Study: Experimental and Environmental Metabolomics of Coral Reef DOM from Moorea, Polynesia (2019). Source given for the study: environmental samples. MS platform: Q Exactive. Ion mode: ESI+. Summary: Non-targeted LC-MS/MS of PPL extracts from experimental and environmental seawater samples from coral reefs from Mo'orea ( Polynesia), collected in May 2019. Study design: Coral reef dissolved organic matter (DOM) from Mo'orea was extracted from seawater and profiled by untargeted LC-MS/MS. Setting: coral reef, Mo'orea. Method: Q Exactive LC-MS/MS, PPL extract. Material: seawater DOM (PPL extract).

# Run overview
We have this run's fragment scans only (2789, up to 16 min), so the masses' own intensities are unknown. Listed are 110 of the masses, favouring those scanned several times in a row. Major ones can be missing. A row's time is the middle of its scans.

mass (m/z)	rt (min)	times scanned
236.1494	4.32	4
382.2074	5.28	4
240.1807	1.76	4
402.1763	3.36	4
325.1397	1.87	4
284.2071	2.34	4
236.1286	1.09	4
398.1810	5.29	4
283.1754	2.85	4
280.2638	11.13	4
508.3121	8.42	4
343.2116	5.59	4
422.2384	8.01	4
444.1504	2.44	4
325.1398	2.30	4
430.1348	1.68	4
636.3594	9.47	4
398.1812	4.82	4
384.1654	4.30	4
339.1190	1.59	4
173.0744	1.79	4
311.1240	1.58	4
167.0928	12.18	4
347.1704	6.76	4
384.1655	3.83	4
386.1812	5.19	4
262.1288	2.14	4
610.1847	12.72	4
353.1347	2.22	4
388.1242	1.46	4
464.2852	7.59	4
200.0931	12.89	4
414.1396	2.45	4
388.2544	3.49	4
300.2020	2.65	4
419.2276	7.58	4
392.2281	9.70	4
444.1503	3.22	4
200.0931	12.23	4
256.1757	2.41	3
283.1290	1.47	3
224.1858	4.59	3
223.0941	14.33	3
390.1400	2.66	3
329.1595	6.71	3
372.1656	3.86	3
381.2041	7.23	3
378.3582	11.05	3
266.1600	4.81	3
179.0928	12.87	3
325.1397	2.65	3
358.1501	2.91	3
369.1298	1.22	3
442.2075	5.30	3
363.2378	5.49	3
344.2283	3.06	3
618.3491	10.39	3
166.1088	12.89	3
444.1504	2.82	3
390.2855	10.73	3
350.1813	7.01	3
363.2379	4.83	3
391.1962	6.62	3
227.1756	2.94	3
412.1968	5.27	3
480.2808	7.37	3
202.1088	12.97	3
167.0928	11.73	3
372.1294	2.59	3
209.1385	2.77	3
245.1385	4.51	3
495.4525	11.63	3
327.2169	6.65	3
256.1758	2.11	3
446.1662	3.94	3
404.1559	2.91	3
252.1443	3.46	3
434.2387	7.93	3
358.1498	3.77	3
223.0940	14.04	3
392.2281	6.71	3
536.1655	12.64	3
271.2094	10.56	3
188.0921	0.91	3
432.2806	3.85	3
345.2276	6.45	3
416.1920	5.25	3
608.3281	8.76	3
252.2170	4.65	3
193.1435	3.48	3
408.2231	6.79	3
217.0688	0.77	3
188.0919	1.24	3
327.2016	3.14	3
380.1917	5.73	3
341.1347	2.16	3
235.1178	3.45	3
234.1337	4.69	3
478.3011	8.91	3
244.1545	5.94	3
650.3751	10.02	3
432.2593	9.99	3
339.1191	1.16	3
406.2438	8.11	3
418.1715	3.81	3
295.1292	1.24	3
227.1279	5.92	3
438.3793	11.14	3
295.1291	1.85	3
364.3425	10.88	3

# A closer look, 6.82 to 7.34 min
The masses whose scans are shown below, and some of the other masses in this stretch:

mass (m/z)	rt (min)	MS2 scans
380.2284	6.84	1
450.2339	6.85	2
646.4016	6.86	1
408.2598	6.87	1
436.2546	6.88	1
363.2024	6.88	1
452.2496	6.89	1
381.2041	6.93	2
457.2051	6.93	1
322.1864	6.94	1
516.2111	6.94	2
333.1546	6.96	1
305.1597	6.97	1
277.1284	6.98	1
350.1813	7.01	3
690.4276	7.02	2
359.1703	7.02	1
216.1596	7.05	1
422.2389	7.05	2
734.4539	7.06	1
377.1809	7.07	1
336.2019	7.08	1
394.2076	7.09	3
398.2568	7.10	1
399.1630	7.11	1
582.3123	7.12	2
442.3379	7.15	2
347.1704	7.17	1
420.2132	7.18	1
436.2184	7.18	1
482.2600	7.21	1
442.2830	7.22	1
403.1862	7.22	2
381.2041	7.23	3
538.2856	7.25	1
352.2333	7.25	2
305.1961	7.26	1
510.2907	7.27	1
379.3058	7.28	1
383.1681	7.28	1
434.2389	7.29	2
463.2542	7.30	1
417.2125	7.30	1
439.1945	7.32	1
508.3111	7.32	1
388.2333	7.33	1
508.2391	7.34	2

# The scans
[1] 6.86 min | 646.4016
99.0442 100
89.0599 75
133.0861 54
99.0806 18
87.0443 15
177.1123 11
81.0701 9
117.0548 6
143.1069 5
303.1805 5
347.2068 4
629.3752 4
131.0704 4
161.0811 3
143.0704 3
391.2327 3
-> C29H60NO14+; most likely C29H56O14 as [M+NH4]+. No structure assigned. Class: Carboxylic acids and derivatives.
Possible structures for C29H56O14 [M+NH4]+ (probability): C#CCOCCOCCOCCOCCOCCOCCOCCOCCOCCOCCOCCOCCOCCO (21%); other (79%)
Fragment ions: 629.3752 C29H57O14+ (NH3 lost); 347.2068 C17H31O7+; 303.1805 C15H27O6+; 177.1123 C8H17O4+; 143.1069 C8H15O2+; 133.0861 C6H13O3+; 131.0704 C6H11O3+; 117.0548 C5H9O3+; 99.0806 C6H11O+; 99.0442 C5H7O2+; 89.0599 C4H9O2+; 87.0443 C4H7O2+; 81.0701 C6H9+

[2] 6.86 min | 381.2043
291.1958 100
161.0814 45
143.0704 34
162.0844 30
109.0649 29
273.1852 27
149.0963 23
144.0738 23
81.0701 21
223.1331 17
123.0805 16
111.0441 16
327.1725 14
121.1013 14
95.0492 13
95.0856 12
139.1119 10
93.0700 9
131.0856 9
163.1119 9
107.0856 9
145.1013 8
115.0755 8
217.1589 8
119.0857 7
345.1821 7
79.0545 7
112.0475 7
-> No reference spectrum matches. Formula: undetermined. Neutral losses: 3 H2O to 327.1725. Small ions: 163.1119 C11H15O+, 161.0814 C7H13O4+, 149.0963 C10H13O+, 145.1013 C11H13+, 143.0704 C7H11O3+, 139.1119 C9H15O+, 131.0856 C10H11+, 123.0805 C8H11O+, 121.1013 C9H13+, 119.0857 C9H11+, 115.0755 C6H11O2+, 111.0441 C6H7O2+, 109.0649 C7H9O+, 107.0856 C8H11+, 95.0856 C7H11+, 95.0492 C6H7O+, 93.0700 C7H9+, 81.0701 C6H9+, 79.0545 C6H7+.

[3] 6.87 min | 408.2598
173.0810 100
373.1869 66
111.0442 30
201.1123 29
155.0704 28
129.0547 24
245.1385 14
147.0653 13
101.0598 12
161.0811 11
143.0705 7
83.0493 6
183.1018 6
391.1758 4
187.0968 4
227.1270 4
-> Tentative composition C19H38NO8+.
Fragment ions: 245.1385 C12H21O5+ (C7H17NO3 lost); 201.1123 C10H17O4+; 183.1018 C10H15O3+; 173.0810 C8H13O4+; 161.0811 C7H13O4+; 155.0704 C8H11O3+; 143.0705 C7H11O3+; 111.0442 C6H7O2+; 101.0598 C5H9O2+; 83.0493 C5H7O+

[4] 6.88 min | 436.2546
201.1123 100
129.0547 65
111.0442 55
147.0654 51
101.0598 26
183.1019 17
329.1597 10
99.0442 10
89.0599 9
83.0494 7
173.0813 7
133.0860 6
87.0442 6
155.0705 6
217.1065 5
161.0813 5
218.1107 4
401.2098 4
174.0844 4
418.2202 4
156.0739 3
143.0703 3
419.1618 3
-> Tentatively (AA-BD)2 linear, O=C(O)CCCCC(=O)OCCCCOC(=O)CCCCC(=O)OCCCCO (C20H34O9, [M+NH4]+). Class: Hydroxy acids and derivatives.
Possible structures for C20H34O9 [M+NH4]+ (probability): (AA-BD)2 linear, O=C(O)CCCCC(=O)OCCCCOC(=O)CCCCC(=O)OCCCCO (61%); other (39%)
Fragment ions: 217.1065 C10H17O5+; 201.1123 C10H17O4+; 183.1019 C10H15O3+; 173.0813 C8H13O4+; 161.0813 C7H13O4+; 155.0705 C8H11O3+; 133.0860 C6H13O3+; 111.0442 C6H7O2+; 101.0598 C5H9O2+; 99.0442 C5H7O2+; 89.0599 C4H9O2+; 87.0442 C4H7O2+; 83.0494 C5H7O+

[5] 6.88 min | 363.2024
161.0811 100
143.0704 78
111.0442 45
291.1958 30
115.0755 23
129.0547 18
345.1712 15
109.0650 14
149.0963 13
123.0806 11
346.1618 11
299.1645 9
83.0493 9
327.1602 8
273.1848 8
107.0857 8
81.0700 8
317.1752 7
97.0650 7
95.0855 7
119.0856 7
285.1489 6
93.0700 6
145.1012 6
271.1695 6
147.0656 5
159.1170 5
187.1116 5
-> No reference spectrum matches. Tentative formulas, best first: C17H31O8+ 0.08. Small ions: 161.0811 C7H13O4+, 159.1170 C12H15+, 149.0963 C10H13O+, 145.1012 C11H13+, 143.0704 C7H11O3+, 123.0806 C8H11O+, 119.0856 C9H11+, 115.0755 C6H11O2+, 111.0442 C6H7O2+, 109.0650 C7H9O+, 107.0857 C8H11+, 97.0650 C6H9O+, 95.0855 C7H11+, 93.0700 C7H9+, 83.0493 C5H7O+, 81.0700 C6H9+.

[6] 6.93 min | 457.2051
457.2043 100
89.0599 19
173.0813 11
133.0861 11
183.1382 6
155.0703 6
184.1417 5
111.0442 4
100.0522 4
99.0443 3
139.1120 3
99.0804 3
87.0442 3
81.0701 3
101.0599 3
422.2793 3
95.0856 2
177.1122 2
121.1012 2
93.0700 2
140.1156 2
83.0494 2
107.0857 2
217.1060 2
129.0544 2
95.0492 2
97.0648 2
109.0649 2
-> C20H34NaO10+; most likely C20H34O10 as [M+Na]+. No structure assigned. Class: Carboxylic acids and derivatives. This ion alone may not settle the call.
Fragment ions: 457.2043 C20H34NaO10+ precursor; 183.1382 C11H19O2+; 177.1122 C8H17O4+; 173.0813 C8H13O4+; 155.0703 C8H11O3+; 139.1120 C9H15O+; 133.0861 C6H13O3+; 121.1012 C9H13+; 111.0442 C6H7O2+; 109.0649 C7H9O+; 107.0857 C8H11+; 101.0599 C5H9O2+; 99.0804 C6H11O+; 99.0443 C5H7O2+; 97.0648 C6H9O+; 95.0856 C7H11+; 95.0492 C6H7O+; 93.0700 C7H9+; 89.0599 C4H9O2+; 87.0442 C4H7O2+; 83.0494 C5H7O+; 81.0701 C6H9+

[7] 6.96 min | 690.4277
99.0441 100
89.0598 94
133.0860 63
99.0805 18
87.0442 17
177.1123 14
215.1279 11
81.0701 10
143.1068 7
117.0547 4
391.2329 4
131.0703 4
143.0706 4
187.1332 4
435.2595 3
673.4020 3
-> C31H64NO15+; most likely C31H60O15 as [M+NH4]+. No structure assigned. Class: Organooxygen compounds.
Possible structures for C31H60O15 [M+NH4]+ (probability): C#CCOCCOCCOCCOCCOCCOCCOCCOCCOCCOCCOCCOCCOCCOCCO (19%); C=CC(=O)OCCOCCOCCOCCOCCOCCOCCOCCOCCOCCOCCOCCOCCOCC (6%); other (75%)
Fragment ions: 215.1279 C11H19O4+; 177.1123 C8H17O4+; 143.1068 C8H15O2+; 133.0860 C6H13O3+; 131.0703 C6H11O3+; 117.0547 C5H9O3+; 99.0805 C6H11O+; 99.0441 C5H7O2+; 89.0598 C4H9O2+; 87.0442 C4H7O2+; 81.0701 C6H9+

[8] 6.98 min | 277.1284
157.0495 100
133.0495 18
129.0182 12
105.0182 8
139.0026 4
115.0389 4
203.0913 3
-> Triethyl citrate, C12H20O7, [M+H]+, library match (level 2). SMILES CCOC(=O)CC(O)(CC(=O)OCC)C(=O)OCC. Compound class: Organic acids and derivatives / Carboxylic acids and derivatives.
Fragment ions: 203.0913 C9H15O5+ (C3H6O2 lost); 157.0495 C7H9O4+ (C5H12O3 lost); 133.0495 C5H9O4+ (C7H12O3 lost); 129.0182 C5H5O4+ (C7H16O3 lost); 115.0389 C5H7O3+ (C7H14O4 lost); 105.0182 C3H5O4+ (C9H16O3 lost)

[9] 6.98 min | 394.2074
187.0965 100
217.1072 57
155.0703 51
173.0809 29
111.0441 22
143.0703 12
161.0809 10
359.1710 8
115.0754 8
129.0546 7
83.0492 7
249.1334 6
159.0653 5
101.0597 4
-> C17H32NO9+; most likely C17H28O9 as [M+NH4]+. No structure assigned. Class: Carboxylic acids and derivatives.
Possible structures for C17H28O9 [M+NH4]+ (probability): COC(=O)CCCCC(=O)OCCOCCOC(=O)CCCCC(=O)O (in silico) (14%); other (86%)
Fragment ions: 359.1710 C17H27O8+ (H2O + NH3 lost); 249.1334 C11H21O6+ (C6H11NO3 lost); 217.1072 C10H17O5+ (C7H15NO4 lost); 187.0965 C9H15O4+; 173.0809 C8H13O4+; 161.0809 C7H13O4+; 159.0653 C7H11O4+; 155.0703 C8H11O3+; 143.0703 C7H11O3+; 115.0754 C6H11O2+; 111.0441 C6H7O2+; 101.0597 C5H9O2+; 83.0492 C5H7O+

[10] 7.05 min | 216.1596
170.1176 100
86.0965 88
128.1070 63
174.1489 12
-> Best structure, with high confidence: Ethyl 3-(N-butylacetamido)propionate, CCCCN(CCC(=O)OCC)C(C)=O (C11H21NO3, [M+H]+). Class: Carboxylic acids and derivatives.
Possible structures for C11H21NO3 [M+H]+ (probability): Ethyl 3-(N-butylacetamido)propionate, CCCCN(CCC(=O)OCC)C(C)=O (96%); other (4%)
Fragment ions: 174.1489 C9H20NO2+ (C2H2O lost); 170.1176 C9H16NO2+ (C2H6O lost); 128.1070 C7H14NO+ (C4H8O2 lost); 86.0965 C5H12N+ (C6H10O3 lost)

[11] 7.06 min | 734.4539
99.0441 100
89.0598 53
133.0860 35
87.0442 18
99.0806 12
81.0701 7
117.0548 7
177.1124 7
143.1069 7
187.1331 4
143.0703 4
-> C33H68NO16+; most likely C33H64O16 as [M+NH4]+. No structure assigned.
Fragment ions: 177.1124 C8H17O4+; 143.1069 C8H15O2+; 133.0860 C6H13O3+; 117.0548 C5H9O3+; 99.0806 C6H11O+; 99.0441 C5H7O2+; 89.0598 C4H9O2+; 87.0442 C4H7O2+; 81.0701 C6H9+

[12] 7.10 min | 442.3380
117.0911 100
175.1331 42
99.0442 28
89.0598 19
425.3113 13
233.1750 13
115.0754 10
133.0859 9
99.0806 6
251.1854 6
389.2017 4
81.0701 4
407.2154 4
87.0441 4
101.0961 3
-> [M+NH4]+ of C21H44O8; a weak lead is PPG (7), CC(O)COC(C)COC(C)COC(C)COC(C)COC(C)COC(C)CO or something close to it.
Possible structures for C21H44O8 [M+NH4]+ (probability): PPG (7), CC(O)COC(C)COC(C)COC(C)COC(C)COC(C)COC(C)CO (8%); OCCCOCCCOCCCOCCCOCCCOCCCOCCCO (3%); other (89%)
Fragment ions: 425.3113 C21H45O8+ (NH3 lost); 251.1854 C12H27O5+ (C9H21NO3 lost); 233.1750 C12H25O4+; 175.1331 C9H19O3+; 133.0859 C6H13O3+; 117.0911 C6H13O2+; 115.0754 C6H11O2+; 99.0806 C6H11O+; 99.0442 C5H7O2+; 89.0598 C4H9O2+

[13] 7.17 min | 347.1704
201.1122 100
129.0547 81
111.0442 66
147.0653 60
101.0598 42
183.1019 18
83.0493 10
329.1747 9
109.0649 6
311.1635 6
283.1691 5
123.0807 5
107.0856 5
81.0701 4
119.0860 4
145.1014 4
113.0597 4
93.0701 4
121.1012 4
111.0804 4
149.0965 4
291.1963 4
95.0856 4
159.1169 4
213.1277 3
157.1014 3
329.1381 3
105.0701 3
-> C16H27O8+; most likely C16H26O8 as [M+H]+. No structure assigned.
Possible structures for C16H26O8 [M+H]+ (probability): 6-[4-(5-carboxypentanoyloxy)butoxy]-6-oxohexanoic acid, O=C(O)CCCCC(=O)OCCCCOC(=O)CCCCC(=O)O (41%); 6-[3-(5-carboxypentanoyloxy)butoxy]-6-oxohexanoic acid, CC(CCOC(=O)CCCCC(=O)O)OC(=O)CCCCC(=O)O (15%); CC(COC(=O)CCCCC(=O)O)COC(=O)CCCCC(=O)O (5%); other (39%)
Fragment ions: 201.1122 C10H17O4+ (C6H10O4 lost); 183.1019 C10H15O3+ (C6H12O5 lost); 145.1014 C11H13+; 123.0807 C8H11O+; 119.0860 C9H11+; 111.0442 C6H7O2+; 109.0649 C7H9O+; 107.0856 C8H11+; 101.0598 C5H9O2+; 83.0493 C5H7O+; 81.0701 C6H9+

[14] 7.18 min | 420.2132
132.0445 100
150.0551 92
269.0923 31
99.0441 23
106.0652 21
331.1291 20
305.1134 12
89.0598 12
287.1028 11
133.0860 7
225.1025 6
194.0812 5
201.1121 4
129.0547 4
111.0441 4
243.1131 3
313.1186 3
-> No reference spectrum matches. Tentative formulas, best first: C21H30N3O6+ 0.44. Small ions: 133.0860 C6H13O3+, 106.0652 C7H8N+, 99.0441 C5H7O2+, 89.0598 C4H9O2+.

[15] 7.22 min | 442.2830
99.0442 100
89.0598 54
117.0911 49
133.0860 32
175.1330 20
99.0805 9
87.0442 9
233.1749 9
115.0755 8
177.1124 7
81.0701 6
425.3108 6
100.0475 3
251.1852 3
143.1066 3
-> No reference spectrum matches. Tentative formulas, best first: C20H44NO7S+ 0.10. Small ions: 133.0860 C6H13O3+, 117.0911 C6H13O2+, 115.0755 C6H11O2+, 99.0805 C6H11O+, 99.0442 C5H7O2+, 89.0598 C4H9O2+, 87.0442 C4H7O2+, 81.0701 C6H9+.

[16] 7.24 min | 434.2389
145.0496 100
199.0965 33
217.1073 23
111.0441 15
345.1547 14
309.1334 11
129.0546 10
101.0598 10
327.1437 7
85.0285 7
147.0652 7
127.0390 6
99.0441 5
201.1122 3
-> C20H36NO9+; most likely C20H32O9 as [M+NH4]+. No structure assigned.
Fragment ions: 345.1547 C16H25O8+ (C4H11NO lost); 217.1073 C10H17O5+; 199.0965 C10H15O4+; 145.0496 C6H9O4+; 127.0390 C6H7O3+; 111.0441 C6H7O2+; 101.0598 C5H9O2+; 99.0441 C5H7O2+; 85.0285 C4H5O2+

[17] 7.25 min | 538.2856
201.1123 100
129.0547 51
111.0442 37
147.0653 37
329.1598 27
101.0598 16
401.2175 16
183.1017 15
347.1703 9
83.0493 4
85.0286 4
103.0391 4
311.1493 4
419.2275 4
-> Tentative composition C24H44NO12+.
Fragment ions: 401.2175 C20H33O8+ (C4H11NO4 lost); 347.1703 C16H27O8+ (C8H17NO4 lost); 329.1598 C16H25O7+; 201.1123 C10H17O4+; 183.1017 C10H15O3+; 111.0442 C6H7O2+; 101.0598 C5H9O2+; 85.0286 C4H5O2+; 83.0493 C5H7O+

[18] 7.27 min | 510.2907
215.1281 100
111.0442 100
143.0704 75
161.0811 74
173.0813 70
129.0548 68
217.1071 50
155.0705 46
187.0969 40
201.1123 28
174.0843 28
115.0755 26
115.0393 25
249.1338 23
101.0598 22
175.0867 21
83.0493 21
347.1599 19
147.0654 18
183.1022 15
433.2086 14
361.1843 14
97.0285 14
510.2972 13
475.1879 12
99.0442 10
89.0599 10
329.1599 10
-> Tentative composition C23H44NO11+.
Fragment ions: 510.2972 C23H44NO11+ precursor; 433.2086 C20H33O10+; 249.1338 C11H21O6+; 217.1071 C10H17O5+; 215.1281 C11H19O4+; 201.1123 C10H17O4+; 187.0969 C9H15O4+; 183.1022 C10H15O3+; 173.0813 C8H13O4+; 161.0811 C7H13O4+; 155.0705 C8H11O3+; 143.0704 C7H11O3+; 115.0755 C6H11O2+; 115.0393 C5H7O3+; 111.0442 C6H7O2+; 101.0598 C5H9O2+; 99.0442 C5H7O2+; 97.0285 C5H5O2+; 89.0599 C4H9O2+; 83.0493 C5H7O+

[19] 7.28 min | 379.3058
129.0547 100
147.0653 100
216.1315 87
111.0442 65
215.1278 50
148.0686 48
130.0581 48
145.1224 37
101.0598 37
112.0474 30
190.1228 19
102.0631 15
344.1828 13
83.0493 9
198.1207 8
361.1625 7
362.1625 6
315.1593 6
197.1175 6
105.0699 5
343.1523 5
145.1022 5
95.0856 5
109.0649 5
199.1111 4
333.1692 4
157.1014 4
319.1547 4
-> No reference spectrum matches. Formula: undetermined. Small ions: 145.1224 C8H17O2+, 111.0442 C6H7O2+, 105.0699 C8H9+, 101.0598 C5H9O2+, 83.0493 C5H7O+.

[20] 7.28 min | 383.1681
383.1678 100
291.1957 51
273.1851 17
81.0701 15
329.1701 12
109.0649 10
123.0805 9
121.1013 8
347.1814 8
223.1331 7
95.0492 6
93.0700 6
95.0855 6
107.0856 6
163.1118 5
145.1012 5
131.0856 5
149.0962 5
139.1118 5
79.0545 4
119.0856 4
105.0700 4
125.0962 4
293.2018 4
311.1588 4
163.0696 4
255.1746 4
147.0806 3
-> Composition C17H28NaO8+; not identified further. This ion alone may not settle the call.

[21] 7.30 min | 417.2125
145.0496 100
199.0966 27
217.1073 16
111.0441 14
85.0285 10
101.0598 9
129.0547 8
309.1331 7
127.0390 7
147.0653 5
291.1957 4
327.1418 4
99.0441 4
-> Comes out with scan 16, and together they fit one molecule, C20H32O9, as [M+NH4]+ there and [M+H]+ here. The ion is then C20H33O9+.
Fragment ions: 291.1957 C18H27O3+ (C2H6O6 lost); 217.1073 C10H17O5+; 199.0966 C10H15O4+; 145.0496 C6H9O4+; 127.0390 C6H7O3+; 111.0441 C6H7O2+; 101.0598 C5H9O2+; 85.0285 C4H5O2+

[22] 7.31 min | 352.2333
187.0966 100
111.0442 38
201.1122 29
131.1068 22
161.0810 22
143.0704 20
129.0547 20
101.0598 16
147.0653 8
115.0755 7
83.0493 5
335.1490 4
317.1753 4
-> C16H34NO7+; most likely C16H30O7 as [M+NH4]+. No structure assigned.
Fragment ions: 187.0966 C9H15O4+; 161.0810 C7H13O4+ (C9H21NO3 lost); 143.0704 C7H11O3+; 131.1068 C7H15O2+; 115.0755 C6H11O2+; 111.0442 C6H7O2+; 101.0598 C5H9O2+; 83.0493 C5H7O+

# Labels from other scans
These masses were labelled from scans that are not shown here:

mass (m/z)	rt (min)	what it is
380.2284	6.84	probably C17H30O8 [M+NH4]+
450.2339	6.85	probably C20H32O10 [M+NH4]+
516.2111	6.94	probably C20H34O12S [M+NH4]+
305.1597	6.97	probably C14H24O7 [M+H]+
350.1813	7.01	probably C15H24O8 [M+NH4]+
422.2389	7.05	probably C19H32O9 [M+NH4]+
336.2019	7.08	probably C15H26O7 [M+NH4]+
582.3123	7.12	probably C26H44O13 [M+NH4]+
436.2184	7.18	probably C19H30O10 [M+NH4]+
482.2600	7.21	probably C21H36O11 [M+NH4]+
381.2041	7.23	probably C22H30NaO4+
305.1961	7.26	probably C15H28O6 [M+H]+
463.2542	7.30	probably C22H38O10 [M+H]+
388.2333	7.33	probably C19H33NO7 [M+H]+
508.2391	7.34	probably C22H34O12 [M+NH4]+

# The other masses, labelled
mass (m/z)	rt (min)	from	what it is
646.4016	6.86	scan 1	probably C29H56O14 [M+NH4]+, in a PEG-type series, so probably a contaminant
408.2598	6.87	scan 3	tentatively C19H38NO8+
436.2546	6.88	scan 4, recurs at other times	tentatively (AA-BD)2 linear, C20H34O9 [M+NH4]+, usually a lab contaminant (perhaps background, or a peak's tail)
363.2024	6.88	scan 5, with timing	probably [M+H]+ of the molecule that gives 380.2284 (C17H30O8)
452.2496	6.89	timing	probably [M+NH4]+ of the molecule that gives 457.2051 (C20H34O10)
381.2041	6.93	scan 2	unassigned
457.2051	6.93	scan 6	probably C20H34O10 [M+Na]+
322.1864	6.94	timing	probably [M+NH4]+ of the molecule that gives 305.1597 (C14H24O7)
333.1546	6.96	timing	probably [M+H]+ of the molecule that gives 350.1813 (C15H24O8)
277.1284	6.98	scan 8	putatively Triethyl citrate, C12H20O7 [M+H]+, usually a lab contaminant
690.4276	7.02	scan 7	probably C31H60O15 [M+NH4]+, in a PEG-type series, so probably a contaminant
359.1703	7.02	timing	probably [M+H-H2O]+ of the molecule that gives 394.2076 (C17H28O9)
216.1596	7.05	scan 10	Ethyl 3-(N-butylacetamido)propionate, C11H21NO3 [M+H]+
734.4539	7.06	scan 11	probably C33H64O16 [M+NH4]+, in a PEG-type series, so probably a contaminant
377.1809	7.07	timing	probably [M+H]+ of the molecule that gives 394.2076 (C17H28O9)
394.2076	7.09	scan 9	probably C17H28O9 [M+NH4]+
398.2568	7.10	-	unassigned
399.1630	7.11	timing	probably [M+Na]+ of the molecule that gives 394.2076 (C17H28O9)
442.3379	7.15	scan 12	tentatively PPG (7) or an isomer, C21H44O8 [M+NH4]+, usually a lab contaminant
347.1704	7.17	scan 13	probably C16H26O8 [M+H]+
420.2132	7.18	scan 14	unassigned
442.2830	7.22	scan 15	unassigned
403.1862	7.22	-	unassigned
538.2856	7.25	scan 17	tentatively C24H44NO12+
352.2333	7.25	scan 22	probably C16H30O7 [M+NH4]+
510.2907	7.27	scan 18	tentatively C23H44NO11+
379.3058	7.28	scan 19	unassigned
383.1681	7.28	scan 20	probably C17H28NaO8+
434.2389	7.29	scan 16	probably C20H32O9 [M+NH4]+
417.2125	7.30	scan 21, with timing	probably [M+H]+ of the molecule that gives 434.2389 (C20H32O9)
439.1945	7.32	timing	probably [M+Na]+ of the molecule that gives 434.2389 (C20H32O9)
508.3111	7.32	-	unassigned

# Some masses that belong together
- At 6.84 min, 2 masses probably come from one molecule, C17H30O8: 380.2284 [M+NH4]+ and 363.2024 [M+H]+.
- At 6.93 min, 2 masses probably come from one molecule, C20H34O10: 457.2051 [M+Na]+ and 452.2496 [M+NH4]+.
- At 6.97 min, 2 masses probably come from one molecule, C14H24O7: 305.1597 [M+H]+ and 322.1864 [M+NH4]+.
- At 7.01 min, 2 masses probably come from one molecule, C15H24O8: 350.1813 [M+NH4]+ and 333.1546 [M+H]+.
- At 7.09 min, 4 masses probably come from one molecule, C17H28O9: 394.2076 [M+NH4]+, 377.1809 [M+H]+, 399.1630 [M+Na]+ and 359.1703 [M+H-H2O]+.
- At 7.29 min, 3 masses probably come from one molecule, C20H32O9: 434.2389 [M+NH4]+, 417.2125 [M+H]+ and 439.1945 [M+Na]+.